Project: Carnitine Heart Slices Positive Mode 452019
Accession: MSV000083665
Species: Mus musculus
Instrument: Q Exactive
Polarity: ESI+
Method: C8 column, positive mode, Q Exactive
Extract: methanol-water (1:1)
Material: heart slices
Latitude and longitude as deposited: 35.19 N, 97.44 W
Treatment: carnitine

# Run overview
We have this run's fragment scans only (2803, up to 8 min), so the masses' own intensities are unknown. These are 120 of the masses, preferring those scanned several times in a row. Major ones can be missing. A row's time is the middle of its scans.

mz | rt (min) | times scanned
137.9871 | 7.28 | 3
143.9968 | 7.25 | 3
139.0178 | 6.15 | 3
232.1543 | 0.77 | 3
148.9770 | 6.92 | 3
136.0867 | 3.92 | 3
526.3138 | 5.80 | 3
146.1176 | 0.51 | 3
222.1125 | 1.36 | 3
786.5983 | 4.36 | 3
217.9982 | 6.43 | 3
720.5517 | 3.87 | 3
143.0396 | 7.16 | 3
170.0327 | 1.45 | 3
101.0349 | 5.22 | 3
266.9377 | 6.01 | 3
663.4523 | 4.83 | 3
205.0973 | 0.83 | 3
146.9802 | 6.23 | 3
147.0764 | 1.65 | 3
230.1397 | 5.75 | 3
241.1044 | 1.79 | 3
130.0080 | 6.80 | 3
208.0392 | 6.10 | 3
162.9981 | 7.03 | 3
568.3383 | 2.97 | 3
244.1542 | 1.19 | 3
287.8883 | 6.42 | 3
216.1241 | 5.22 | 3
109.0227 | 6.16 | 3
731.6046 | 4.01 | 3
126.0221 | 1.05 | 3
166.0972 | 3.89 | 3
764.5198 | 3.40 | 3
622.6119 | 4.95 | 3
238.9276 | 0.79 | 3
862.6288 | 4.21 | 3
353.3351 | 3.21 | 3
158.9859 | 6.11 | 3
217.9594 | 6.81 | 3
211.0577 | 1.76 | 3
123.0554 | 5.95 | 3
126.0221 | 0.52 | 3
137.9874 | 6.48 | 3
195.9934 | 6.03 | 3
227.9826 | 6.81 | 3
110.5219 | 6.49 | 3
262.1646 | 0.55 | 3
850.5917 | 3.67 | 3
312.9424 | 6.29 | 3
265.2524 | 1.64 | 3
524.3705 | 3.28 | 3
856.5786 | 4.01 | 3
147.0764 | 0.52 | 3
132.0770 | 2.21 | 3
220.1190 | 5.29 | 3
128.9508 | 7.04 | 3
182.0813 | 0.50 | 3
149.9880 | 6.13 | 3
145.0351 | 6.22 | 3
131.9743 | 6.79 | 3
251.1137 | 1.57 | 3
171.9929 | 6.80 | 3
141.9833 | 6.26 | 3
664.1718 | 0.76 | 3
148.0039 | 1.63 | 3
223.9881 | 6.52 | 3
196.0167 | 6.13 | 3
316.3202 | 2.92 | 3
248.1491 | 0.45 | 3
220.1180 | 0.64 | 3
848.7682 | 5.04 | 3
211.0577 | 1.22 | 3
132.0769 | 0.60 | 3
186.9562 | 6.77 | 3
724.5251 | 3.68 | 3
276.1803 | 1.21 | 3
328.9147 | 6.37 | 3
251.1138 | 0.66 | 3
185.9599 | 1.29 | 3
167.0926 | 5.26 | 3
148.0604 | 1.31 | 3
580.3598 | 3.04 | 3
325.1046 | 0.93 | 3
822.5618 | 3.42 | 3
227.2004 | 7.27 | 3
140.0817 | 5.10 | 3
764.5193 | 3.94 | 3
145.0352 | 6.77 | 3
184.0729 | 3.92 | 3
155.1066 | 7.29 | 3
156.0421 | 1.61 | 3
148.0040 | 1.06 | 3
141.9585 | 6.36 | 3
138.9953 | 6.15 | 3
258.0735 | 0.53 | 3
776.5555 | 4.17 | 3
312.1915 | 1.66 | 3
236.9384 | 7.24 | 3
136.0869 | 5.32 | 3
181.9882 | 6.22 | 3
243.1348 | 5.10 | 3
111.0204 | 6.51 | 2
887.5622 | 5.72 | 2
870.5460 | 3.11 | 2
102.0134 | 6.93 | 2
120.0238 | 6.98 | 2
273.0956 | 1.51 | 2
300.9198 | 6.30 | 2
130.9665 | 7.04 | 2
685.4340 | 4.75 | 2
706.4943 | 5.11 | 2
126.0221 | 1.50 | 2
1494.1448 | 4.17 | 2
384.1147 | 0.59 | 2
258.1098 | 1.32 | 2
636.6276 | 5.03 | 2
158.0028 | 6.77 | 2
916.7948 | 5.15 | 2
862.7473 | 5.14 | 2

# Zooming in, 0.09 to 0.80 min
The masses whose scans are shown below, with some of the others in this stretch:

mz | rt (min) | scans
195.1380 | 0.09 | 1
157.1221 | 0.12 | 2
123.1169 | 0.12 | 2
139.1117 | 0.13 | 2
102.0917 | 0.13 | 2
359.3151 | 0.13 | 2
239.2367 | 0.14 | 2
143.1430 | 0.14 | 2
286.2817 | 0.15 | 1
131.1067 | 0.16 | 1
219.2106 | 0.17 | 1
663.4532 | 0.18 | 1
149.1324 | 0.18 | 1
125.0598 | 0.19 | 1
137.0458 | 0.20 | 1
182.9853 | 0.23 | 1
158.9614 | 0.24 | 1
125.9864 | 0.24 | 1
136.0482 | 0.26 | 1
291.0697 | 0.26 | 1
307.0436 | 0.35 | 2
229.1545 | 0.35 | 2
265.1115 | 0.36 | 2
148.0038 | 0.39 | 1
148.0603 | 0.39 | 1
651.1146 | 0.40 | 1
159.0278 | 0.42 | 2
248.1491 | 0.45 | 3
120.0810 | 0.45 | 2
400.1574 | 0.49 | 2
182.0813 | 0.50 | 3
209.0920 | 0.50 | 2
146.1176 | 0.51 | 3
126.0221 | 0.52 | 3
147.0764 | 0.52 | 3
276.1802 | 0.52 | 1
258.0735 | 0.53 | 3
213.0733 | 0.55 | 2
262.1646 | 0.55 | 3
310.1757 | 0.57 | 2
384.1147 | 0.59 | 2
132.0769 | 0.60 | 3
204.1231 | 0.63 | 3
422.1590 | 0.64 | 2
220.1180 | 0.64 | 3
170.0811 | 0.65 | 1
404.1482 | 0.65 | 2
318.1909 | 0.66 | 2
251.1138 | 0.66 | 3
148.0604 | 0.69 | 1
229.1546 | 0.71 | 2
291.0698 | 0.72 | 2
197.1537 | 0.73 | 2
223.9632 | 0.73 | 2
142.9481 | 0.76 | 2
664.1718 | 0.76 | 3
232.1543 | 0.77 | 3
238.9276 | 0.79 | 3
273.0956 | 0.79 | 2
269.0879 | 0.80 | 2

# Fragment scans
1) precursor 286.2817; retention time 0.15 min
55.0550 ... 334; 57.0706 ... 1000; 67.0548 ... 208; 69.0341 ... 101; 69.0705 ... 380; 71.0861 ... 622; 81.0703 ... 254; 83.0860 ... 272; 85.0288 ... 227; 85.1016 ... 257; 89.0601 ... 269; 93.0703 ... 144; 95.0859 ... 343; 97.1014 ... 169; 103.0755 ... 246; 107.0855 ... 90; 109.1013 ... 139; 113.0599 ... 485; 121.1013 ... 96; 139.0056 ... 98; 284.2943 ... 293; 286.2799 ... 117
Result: By mass alone: 85.1016 C6H13+, 85.0288 C4H5O2+, 83.0860 C6H11+, 81.0703 C6H9+, 71.0861 C5H11+, 69.0705 C5H9+, 69.0341 C4H5O+, 67.0548 C5H7+, 57.0706 C4H9+, 55.0550 C4H7+. No formula scored well. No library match.

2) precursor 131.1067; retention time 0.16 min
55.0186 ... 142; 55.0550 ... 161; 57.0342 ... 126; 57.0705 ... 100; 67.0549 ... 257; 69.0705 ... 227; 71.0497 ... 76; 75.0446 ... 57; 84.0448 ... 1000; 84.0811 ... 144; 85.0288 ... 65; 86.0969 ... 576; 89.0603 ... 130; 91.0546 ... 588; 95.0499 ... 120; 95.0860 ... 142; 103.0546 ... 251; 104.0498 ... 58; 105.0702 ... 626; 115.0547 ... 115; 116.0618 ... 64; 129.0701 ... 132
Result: Precursor loses 2 H2O to 95.0860, C3H6 to 89.0603. By mass alone: 89.0603 C4H9O2+, 86.0969 C5H12N+, 84.0811 C5H10N+, 75.0446 C3H7O2+, 71.0497 C4H7O+, 69.0705 C5H9+, 57.0705 C4H9+, 57.0342 C3H5O+, 55.0550 C4H7+. No formula scored well. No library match.

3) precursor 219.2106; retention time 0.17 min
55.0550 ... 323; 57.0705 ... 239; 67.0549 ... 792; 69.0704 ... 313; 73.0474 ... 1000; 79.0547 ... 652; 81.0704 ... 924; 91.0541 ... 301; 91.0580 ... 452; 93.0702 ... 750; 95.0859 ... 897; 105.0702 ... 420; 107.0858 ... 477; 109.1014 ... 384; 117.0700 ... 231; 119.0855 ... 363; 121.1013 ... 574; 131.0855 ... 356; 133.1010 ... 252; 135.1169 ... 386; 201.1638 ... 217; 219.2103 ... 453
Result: The ion is C16H27+. Confidence 1.00.
Peak assignments:
219.2103 C16H27+ (precursor)
135.1169 C10H15+ (loss of C6H12)
133.1010 C10H13+ (loss of C6H14)
121.1013 C9H13+ (loss of C7H14)
119.0855 C9H11+ (loss of C7H16)
109.1014 C8H13+ (loss of C8H14)
107.0858 C8H11+ (loss of C8H16)
105.0702 C8H9+ (loss of C8H18)
95.0859 C7H11+ (loss of C9H16)
93.0702 C7H9+ (loss of C9H18)
91.0541 C7H7+ (loss of C9H20)
81.0704 C6H9+ (loss of C10H18)
79.0547 C6H7+ (loss of C10H20)
69.0704 C5H9+ (loss of C11H18)
67.0549 C5H7+ (loss of C11H20)
57.0705 C4H9+ (loss of C12H18)
55.0550 C4H7+ (loss of C12H20)

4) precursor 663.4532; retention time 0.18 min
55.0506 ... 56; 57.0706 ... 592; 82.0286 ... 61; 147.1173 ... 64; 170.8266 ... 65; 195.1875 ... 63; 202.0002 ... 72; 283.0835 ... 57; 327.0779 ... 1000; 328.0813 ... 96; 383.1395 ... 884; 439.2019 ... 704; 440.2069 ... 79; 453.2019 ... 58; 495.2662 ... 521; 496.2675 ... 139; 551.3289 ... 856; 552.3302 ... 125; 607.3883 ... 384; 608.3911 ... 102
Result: By mass alone: 147.1173 C11H15+, 82.0286 C4H4NO+, 57.0706 C4H9+. No formula scored well. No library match.

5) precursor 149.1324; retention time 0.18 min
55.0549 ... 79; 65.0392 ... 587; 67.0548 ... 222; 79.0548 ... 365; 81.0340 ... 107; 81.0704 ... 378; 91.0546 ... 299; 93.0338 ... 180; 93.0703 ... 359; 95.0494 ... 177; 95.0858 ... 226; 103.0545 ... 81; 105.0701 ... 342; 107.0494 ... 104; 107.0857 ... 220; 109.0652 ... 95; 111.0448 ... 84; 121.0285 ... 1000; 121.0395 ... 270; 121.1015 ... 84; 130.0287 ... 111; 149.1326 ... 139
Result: The ion is C11H17+. Confidence 1.00.
Peak assignments:
149.1326 C11H17+ (precursor)
121.1015 C9H13+ (loss of C2H4)
107.0857 C8H11+ (loss of C3H6)
105.0701 C8H9+ (loss of C3H8)
95.0858 C7H11+ (loss of C4H6)
93.0703 C7H9+ (loss of C4H8)
91.0546 C7H7+ (loss of C4H10)
81.0704 C6H9+ (loss of C5H8)
79.0548 C6H7+ (loss of C5H10)
67.0548 C5H7+ (loss of C6H10)
65.0392 C5H5+ (loss of C6H12)
55.0549 C4H7+ (loss of C7H10)

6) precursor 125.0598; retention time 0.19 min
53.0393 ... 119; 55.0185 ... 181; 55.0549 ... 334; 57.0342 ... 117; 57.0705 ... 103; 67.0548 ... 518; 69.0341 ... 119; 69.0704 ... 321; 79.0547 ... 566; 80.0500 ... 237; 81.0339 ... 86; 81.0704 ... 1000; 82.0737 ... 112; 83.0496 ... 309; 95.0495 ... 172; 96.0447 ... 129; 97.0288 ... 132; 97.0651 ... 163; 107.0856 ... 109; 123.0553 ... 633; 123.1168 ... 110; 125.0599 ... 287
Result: Likely formula C7H8O2 ([M+H]+, ion C7H9O2+). Confidence 0.76.
Chance of each structure for C7H8O2 [M+H]+:
Gastrodigenin, OCc1ccc(O)cc1 (0.08)
Methylhydroquinone, Cc1cc(O)ccc1O (0.07)
3-hydroxybenzyl alcohol, OCc1cccc(O)c1 (0.04)
Salicyl alcohol, OCc1ccccc1O (0.03)
other (0.78)
Peak assignments:
125.0599 C7H9O2+ (precursor)
97.0651 C6H9O+ (loss of CO)
97.0288 C5H5O2+ (loss of C2H4)
95.0495 C6H7O+ (loss of CH2O)
83.0496 C5H7O+ (loss of C2H2O)
81.0704 C6H9+ (loss of CO2)
81.0339 C5H5O+ (loss of C2H4O)
79.0547 C6H7+ (loss of CH2O2)
69.0704 C5H9+ (loss of C2O2)
69.0341 C4H5O+ (loss of C3H4O)
67.0548 C5H7+ (loss of C2H2O2)
57.0342 C3H5O+ (loss of C4H4O)
55.0549 C4H7+ (loss of C3H2O2)
55.0185 C3H3O+ (loss of C4H6O)
53.0393 C4H5+ (loss of C3H4O2)

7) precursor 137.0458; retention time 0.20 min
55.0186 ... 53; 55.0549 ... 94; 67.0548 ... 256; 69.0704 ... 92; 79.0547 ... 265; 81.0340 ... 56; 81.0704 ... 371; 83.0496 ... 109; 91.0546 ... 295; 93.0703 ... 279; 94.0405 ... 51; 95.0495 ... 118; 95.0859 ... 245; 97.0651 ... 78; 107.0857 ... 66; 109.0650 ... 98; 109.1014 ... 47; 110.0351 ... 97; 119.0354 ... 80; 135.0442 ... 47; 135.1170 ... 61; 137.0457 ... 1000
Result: The ion is C5H5N4O+. Much of the strong signal is not assigned to this ion.

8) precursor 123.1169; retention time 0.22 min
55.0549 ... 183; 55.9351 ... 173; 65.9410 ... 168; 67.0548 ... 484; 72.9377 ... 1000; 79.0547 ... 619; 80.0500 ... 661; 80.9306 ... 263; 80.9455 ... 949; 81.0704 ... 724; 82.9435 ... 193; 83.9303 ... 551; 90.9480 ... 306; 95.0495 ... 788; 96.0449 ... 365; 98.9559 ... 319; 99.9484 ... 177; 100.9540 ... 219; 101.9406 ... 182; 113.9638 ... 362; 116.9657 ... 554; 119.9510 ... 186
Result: The ion is C9H15+. A better scan would help confirm this. Much of the strong signal is not assigned to this ion.

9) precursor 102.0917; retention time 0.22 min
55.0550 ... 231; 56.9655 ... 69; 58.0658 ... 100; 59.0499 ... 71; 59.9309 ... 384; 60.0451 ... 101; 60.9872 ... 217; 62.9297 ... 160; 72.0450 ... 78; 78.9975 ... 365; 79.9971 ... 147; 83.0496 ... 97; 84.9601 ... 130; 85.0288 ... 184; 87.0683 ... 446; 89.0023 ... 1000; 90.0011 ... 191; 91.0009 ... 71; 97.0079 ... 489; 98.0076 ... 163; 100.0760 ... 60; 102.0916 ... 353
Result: Ion formula probably C5H12NO+. May be an in-source fragment. Much of the strong signal is not assigned to this ion.

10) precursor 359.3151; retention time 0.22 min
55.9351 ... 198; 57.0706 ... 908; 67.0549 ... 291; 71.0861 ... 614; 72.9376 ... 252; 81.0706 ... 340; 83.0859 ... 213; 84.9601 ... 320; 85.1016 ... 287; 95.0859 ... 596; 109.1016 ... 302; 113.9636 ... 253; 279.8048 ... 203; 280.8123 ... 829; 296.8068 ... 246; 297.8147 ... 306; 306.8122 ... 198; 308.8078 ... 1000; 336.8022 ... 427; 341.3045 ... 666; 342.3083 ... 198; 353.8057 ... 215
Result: The ion is C21H43O4+. Much of the strong signal is not assigned to this ion.

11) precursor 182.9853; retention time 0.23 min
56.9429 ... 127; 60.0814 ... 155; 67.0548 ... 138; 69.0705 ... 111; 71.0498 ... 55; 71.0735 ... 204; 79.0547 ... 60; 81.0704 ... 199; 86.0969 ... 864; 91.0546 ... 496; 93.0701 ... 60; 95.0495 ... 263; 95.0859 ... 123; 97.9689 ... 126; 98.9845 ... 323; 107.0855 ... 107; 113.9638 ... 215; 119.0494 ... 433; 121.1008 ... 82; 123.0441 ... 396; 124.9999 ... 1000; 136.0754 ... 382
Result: Likely iron adduct ion: FeC5H7N2O2+. A better scan would help confirm this. Confidence 0.91.

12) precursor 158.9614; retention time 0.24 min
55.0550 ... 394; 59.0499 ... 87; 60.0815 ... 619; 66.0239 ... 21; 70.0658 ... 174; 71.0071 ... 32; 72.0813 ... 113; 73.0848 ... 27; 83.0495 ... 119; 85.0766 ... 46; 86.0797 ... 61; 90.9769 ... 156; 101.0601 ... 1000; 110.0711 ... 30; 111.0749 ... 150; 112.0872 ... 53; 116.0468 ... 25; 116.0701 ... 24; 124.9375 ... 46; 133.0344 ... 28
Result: Reads as salt cluster ion. A better scan would help confirm this. Confidence 0.78.

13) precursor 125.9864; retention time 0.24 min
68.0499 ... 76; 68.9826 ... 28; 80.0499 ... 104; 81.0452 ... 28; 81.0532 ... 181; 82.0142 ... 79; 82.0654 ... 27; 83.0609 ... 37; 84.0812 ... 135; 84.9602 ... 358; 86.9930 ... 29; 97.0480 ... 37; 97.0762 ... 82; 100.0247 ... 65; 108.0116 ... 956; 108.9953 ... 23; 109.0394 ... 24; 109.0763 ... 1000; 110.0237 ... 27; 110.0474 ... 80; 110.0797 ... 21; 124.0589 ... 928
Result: No formula scored well. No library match.

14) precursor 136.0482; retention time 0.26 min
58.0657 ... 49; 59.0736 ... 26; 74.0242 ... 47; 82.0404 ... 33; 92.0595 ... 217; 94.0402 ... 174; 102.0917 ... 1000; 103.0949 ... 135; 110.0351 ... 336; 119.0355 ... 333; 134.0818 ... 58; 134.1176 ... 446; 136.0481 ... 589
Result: Precursor loses CO2 to 92.0595. By mass alone: 94.0402 C4H4N3+. No formula scored well. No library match.

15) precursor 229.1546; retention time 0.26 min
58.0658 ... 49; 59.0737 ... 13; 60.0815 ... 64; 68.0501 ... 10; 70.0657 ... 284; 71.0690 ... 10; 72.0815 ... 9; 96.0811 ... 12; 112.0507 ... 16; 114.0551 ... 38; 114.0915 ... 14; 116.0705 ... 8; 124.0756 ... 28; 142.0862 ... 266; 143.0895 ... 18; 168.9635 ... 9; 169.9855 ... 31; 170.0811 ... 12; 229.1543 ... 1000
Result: Tentatively Tmap, CC(C(=O)N1CCCC1C(=O)[O-])[N+](C)(C)C (C11H21N2O3, [M]+). Confidence 0.70. Class: Carboxylic acids and derivatives.
Chance of each structure for C11H20N2O3 [M]+:
Tmap, CC(C(=O)N1CCCC1C(=O)[O-])[N+](C)(C)C (0.70)
other (0.30)
Peak assignments:
229.1543 C11H21N2O3+ (precursor)
170.0811 C8H12NO3+ (loss of C3H9N)
142.0862 C7H12NO2+ (loss of C4H9NO)
124.0756 C7H10NO+ (loss of C4H11NO2)
114.0915 C6H12NO+ (loss of C5H9NO2)
114.0551 C5H8NO2+ (loss of C6H13NO)
96.0811 C6H10N+ (loss of C5H11NO3)
70.0657 C4H8N+ (loss of C7H13NO3)
60.0815 C3H10N+ (loss of C8H11NO3)
58.0658 C3H8N+ (loss of C8H13NO3)

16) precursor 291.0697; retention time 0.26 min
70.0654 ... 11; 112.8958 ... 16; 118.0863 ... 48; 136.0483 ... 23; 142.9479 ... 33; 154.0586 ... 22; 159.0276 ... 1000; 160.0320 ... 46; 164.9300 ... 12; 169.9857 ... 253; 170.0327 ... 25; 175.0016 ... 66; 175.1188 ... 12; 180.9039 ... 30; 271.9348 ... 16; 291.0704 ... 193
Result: [M+Na]+ of C10H12N4O5, probably Inosine, O=c1nc[nH]c2c1ncn2C1OC(CO)C(O)C1O. Confidence 0.73. Class: Purine nucleosides.
Chance of each structure for C10H12N4O5 [M+Na]+:
Inosine, O=c1nc[nH]c2c1ncn2C1OC(CO)C(O)C1O (0.73)
Allopurinol riboside, OCC1OC(n2ncc3c(O)ncnc32)C(O)C1O (0.04)
other (0.23)
Peak assignments:
291.0704 C10H12N4NaO5+ (precursor)
175.0016 C7H4NaO4+ (loss of C3H8N4O)
159.0276 C5H4N4NaO+ (loss of C5H8O4)

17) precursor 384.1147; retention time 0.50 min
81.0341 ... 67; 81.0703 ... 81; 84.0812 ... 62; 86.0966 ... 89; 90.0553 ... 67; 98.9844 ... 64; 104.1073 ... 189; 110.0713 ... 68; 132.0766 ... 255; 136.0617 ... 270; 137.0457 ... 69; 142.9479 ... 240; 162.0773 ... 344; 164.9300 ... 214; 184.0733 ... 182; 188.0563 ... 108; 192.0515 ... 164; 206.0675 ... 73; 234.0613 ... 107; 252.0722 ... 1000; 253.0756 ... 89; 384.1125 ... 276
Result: Best structure, with high confidence: S-N6-succinyladenosine, O=C(O)CC(Nc1ncnc2c1ncn2C1OC(CO)C(O)C1O)C(=O)O (C14H17N5O8, [M+H]+). Confidence 0.92. Class: Purine nucleosides.
Chance of each structure for C14H17N5O8 [M+H]+:
S-N6-succinyladenosine, O=C(O)CC(Nc1ncnc2c1ncn2C1OC(CO)C(O)C1O)C(=O)O (0.92)
other (0.08)
Peak assignments:
384.1125 C14H18N5O8+ (precursor)
234.0613 C8H12NO7+ (loss of C6H6N4O)
206.0675 C8H8N5O2+ (loss of C6H10O6)
132.0766 C4H10N3O2+
110.0713 C5H8N3+
90.0553 C3H8NO2+
86.0966 C5H12N+
84.0812 C5H10N+
81.0703 C6H9+
81.0341 C5H5O+

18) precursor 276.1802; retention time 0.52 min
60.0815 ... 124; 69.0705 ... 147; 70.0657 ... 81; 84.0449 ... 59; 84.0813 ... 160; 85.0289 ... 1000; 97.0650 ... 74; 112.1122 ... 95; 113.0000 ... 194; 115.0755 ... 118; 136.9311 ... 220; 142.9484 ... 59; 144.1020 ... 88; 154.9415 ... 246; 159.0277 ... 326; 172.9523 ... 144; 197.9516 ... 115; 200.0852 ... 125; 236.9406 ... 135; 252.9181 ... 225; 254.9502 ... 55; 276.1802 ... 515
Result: CAR 6:0;O, C13H25NO5, [M+H]+; acylcarnitine by its class-specific fragments.
Peak assignments:
276.1802 C13H26NO5+ (precursor)
144.1020 C7H14NO2+ (loss of C6H12O3)
115.0755 C6H11O2+ (loss of C7H15NO3)
112.1122 C7H14N+ (loss of C6H12O5)
97.0650 C6H9O+ (loss of C7H17NO4)
85.0289 C4H5O2+ (loss of C9H21NO3)
84.0813 C5H10N+ (loss of C8H16O5)
84.0449 C4H6NO+ (loss of C9H20O4)
70.0657 C4H8N+
69.0705 C5H9+
60.0815 C3H10N+

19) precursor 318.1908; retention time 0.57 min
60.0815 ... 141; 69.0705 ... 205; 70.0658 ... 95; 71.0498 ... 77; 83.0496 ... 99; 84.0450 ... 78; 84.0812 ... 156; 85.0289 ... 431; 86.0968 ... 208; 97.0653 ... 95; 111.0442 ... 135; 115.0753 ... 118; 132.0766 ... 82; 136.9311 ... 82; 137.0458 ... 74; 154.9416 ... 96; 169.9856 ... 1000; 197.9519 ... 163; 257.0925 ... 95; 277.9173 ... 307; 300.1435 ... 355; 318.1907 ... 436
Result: CAR 8:1;O2, C15H27NO6, [M+H]+; acylcarnitine by its class-specific fragments.
Peak assignments:
318.1907 C15H28NO6+ (precursor)
115.0753 C6H11O2+
111.0442 C6H7O2+
97.0653 C6H9O+
86.0968 C5H12N+
85.0289 C4H5O2+
84.0812 C5H10N+
84.0450 C4H6NO+
83.0496 C5H7O+
71.0498 C4H7O+
70.0658 C4H8N+
69.0705 C5H9+
60.0815 C3H10N+

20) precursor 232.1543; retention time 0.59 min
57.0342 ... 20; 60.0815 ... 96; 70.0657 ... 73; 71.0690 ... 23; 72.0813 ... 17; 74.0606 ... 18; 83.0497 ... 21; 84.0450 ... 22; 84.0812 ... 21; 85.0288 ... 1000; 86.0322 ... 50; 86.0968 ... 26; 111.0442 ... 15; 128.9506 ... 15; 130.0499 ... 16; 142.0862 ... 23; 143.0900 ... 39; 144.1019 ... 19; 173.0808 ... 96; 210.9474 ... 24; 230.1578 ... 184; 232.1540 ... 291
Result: CAR 4:0, C11H21NO4, [M+H]+; acylcarnitine by its class-specific fragments.
Peak assignments:
232.1540 C11H22NO4+ (precursor)
173.0808 C8H13O4+ (loss of C3H9N)
85.0288 C4H5O2+ (loss of C7H17NO2)
70.0657 C4H8N+ (loss of C7H14O4)
60.0815 C3H10N+ (loss of C8H12O4)

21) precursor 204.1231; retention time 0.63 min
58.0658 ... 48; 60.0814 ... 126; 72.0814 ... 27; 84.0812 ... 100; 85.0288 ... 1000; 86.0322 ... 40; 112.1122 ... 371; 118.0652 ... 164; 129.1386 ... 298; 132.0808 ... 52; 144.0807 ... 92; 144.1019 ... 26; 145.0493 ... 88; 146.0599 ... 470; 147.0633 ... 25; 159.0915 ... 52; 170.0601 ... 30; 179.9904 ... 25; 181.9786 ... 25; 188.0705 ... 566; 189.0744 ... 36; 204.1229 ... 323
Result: The ion is C9H18NO4+. Confidence 0.99.
Peak assignments:
204.1229 C9H18NO4+ (precursor)
145.0493 C6H9O4+ (loss of C3H9N)
132.0808 C9H10N+
118.0652 C8H8N+
112.1122 C7H14N+ (loss of C2H4O4)
85.0288 C4H5O2+ (loss of C5H13NO2)
84.0812 C5H10N+ (loss of C4H8O4)
60.0814 C3H10N+ (loss of C6H8O4)
58.0658 C3H8N+ (loss of C6H10O4)

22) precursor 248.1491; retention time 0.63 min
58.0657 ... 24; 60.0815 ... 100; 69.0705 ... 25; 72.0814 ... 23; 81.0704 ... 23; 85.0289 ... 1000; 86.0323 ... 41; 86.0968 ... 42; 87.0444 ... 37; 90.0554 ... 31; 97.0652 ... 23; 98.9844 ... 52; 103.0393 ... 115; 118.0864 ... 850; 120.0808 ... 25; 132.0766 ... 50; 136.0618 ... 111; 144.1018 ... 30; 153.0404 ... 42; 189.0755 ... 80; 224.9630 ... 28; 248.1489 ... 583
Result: acylcarnitine; CAR 4:0;O; C11H21NO5; [M+H]+. The places of the oxygens and of any double bond are not determined.
Peak assignments:
189.0755 C8H13O5+ (loss of C3H9N)
118.0864 C5H12NO2+ (loss of C6H10O3)
103.0393 C4H7O3+ (loss of C7H15NO2)
86.0968 C5H12N+ (loss of C6H10O5)
85.0289 C4H5O2+ (loss of C7H17NO3)
60.0815 C3H10N+ (loss of C8H12O5)

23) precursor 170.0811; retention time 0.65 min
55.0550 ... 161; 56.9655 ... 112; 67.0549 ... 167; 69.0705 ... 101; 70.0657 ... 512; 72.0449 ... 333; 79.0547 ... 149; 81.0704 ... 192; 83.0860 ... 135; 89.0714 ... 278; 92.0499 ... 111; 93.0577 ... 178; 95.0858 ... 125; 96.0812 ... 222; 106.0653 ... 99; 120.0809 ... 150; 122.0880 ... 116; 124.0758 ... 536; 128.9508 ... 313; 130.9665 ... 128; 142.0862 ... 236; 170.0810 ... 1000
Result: The ion is C8H12NO3+. Confidence 0.94.
Peak assignments:
170.0810 C8H12NO3+ (precursor)
142.0862 C7H12NO2+ (loss of CO)
124.0758 C7H10NO+ (loss of CH2O2)
106.0653 C7H8N+ (loss of CH2O2 + H2O)
96.0812 C6H10N+ (loss of C2H2O3)
95.0858 C7H11+ (loss of CHNO3)
93.0577 C6H7N+•
92.0499 C6H6N+ (loss of C2H6O3)
83.0860 C6H11+ (loss of C2HNO3)
81.0704 C6H9+ (loss of C2H3NO3)
79.0547 C6H7+ (loss of C2H5NO3)
72.0449 C3H6NO+ (loss of C5H6O2)
70.0657 C4H8N+ (loss of C4H4O3)
69.0705 C5H9+ (loss of C3H3NO3)
67.0549 C5H7+ (loss of C3H5NO3)
55.0550 C4H7+ (loss of C4H5NO3)

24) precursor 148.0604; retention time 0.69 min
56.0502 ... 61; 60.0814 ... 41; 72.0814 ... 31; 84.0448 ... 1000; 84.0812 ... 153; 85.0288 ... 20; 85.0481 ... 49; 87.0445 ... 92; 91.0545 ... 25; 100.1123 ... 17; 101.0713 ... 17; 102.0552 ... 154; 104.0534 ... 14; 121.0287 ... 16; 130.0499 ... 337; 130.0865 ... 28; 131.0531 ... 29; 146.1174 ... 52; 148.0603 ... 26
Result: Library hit: glutamic acid; C5H9NO4; [M+H]+; C(N)(CCC(=O)O)C(=O)O. (Organic acids and derivatives > Carboxylic acids and derivatives).
Peak assignments:
148.0603 C5H10NO4+ (precursor)
130.0499 C5H8NO3+ (loss of H2O)
102.0552 C4H8NO2+ (loss of CH2O2)
85.0288 C4H5O2+ (loss of CH5NO2)
84.0448 C4H6NO+ (loss of CH2O2 + H2O)
56.0502 C3H6N+ (loss of C2H4O4)

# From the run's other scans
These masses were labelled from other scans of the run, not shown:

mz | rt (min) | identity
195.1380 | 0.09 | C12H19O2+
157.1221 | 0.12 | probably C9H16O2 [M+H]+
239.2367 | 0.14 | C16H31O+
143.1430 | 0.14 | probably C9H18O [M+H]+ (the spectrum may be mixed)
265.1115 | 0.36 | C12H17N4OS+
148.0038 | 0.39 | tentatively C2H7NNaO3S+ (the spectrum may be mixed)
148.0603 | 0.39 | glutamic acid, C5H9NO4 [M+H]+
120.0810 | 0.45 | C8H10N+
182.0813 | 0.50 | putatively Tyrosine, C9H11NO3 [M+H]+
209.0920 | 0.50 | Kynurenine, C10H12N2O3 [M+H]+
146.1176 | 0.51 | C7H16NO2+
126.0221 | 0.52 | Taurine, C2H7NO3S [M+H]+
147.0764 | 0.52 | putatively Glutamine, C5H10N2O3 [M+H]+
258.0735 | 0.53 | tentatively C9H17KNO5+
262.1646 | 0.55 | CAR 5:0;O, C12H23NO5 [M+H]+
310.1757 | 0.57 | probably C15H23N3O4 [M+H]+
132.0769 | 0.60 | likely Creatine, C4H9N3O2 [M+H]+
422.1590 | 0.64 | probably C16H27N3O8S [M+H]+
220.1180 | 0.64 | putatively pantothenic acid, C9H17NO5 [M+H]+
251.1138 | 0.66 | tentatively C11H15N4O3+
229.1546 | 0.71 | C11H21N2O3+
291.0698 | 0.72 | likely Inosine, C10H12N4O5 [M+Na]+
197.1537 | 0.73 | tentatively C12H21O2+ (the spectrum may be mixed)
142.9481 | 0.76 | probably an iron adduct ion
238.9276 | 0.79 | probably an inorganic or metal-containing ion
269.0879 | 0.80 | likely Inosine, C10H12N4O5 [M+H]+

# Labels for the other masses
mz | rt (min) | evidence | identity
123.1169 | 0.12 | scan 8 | probably C9H15+ (the spectrum may be mixed)
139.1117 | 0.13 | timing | probably [M+H-H2O]+ of the molecule that gives 157.1221 (C9H16O2)
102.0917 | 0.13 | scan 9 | tentatively C5H12NO+ (the spectrum may be mixed)
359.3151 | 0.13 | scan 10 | probably C21H43O4+ (the spectrum may be mixed)
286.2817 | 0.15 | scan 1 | no label
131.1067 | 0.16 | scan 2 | no label
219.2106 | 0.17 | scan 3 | C16H27+
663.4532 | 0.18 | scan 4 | no label
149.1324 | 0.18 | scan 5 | C11H17+
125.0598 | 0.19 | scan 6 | probably C7H8O2 [M+H]+
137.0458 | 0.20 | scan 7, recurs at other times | probably C5H5N4O+ (the spectrum may be mixed) (perhaps background, or a peak's tail)
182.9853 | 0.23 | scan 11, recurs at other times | probably an iron adduct ion (perhaps background, or a peak's tail)
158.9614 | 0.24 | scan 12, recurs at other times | probably a salt cluster ion (perhaps background, or a peak's tail)
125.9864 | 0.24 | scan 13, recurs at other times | no label (perhaps background, or a peak's tail)
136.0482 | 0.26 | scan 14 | no label
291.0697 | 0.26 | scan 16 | likely Inosine, C10H12N4O5 [M+Na]+
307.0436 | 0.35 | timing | probably [M+K]+ of the molecule that gives 291.0697 (likely Inosine)
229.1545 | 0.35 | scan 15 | tentatively Tmap, C11H21N2O3 [M]+
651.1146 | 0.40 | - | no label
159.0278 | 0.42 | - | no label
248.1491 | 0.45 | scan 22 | CAR 4:0;O, C11H21NO5 [M+H]+
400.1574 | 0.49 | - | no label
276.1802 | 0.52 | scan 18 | CAR 6:0;O, C13H25NO5 [M+H]+
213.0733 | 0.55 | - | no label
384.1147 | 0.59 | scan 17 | S-N6-succinyladenosine, C14H17N5O8 [M+H]+
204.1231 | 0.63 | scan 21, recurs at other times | C9H18NO4+ (perhaps background, or a peak's tail)
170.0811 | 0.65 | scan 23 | C8H12NO3+
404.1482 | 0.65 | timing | probably [M+H-H2O]+ of the molecule that gives 422.1590 (C16H27N3O8S)
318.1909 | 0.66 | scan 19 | CAR 8:1;O2, C15H27NO6 [M+H]+
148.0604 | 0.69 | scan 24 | putatively glutamic acid, C5H9NO4 [M+H]+
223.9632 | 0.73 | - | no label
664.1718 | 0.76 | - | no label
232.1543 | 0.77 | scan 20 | CAR 4:0, C11H21NO4 [M+H]+
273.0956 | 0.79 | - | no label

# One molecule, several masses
- At 0.12 min, 2 masses probably come from one molecule, C9H16O2: 157.1221 [M+H]+ and 139.1117 [M+H-H2O]+.
- At 0.26 min, 2 masses probably come from one molecule, likely Inosine (C10H12N4O5): 291.0697 [M+Na]+ and 307.0436 [M+K]+.
- At 0.64 min, 2 masses probably come from one molecule, C16H27N3O8S: 422.1590 [M+H]+ and 404.1482 [M+H-H2O]+.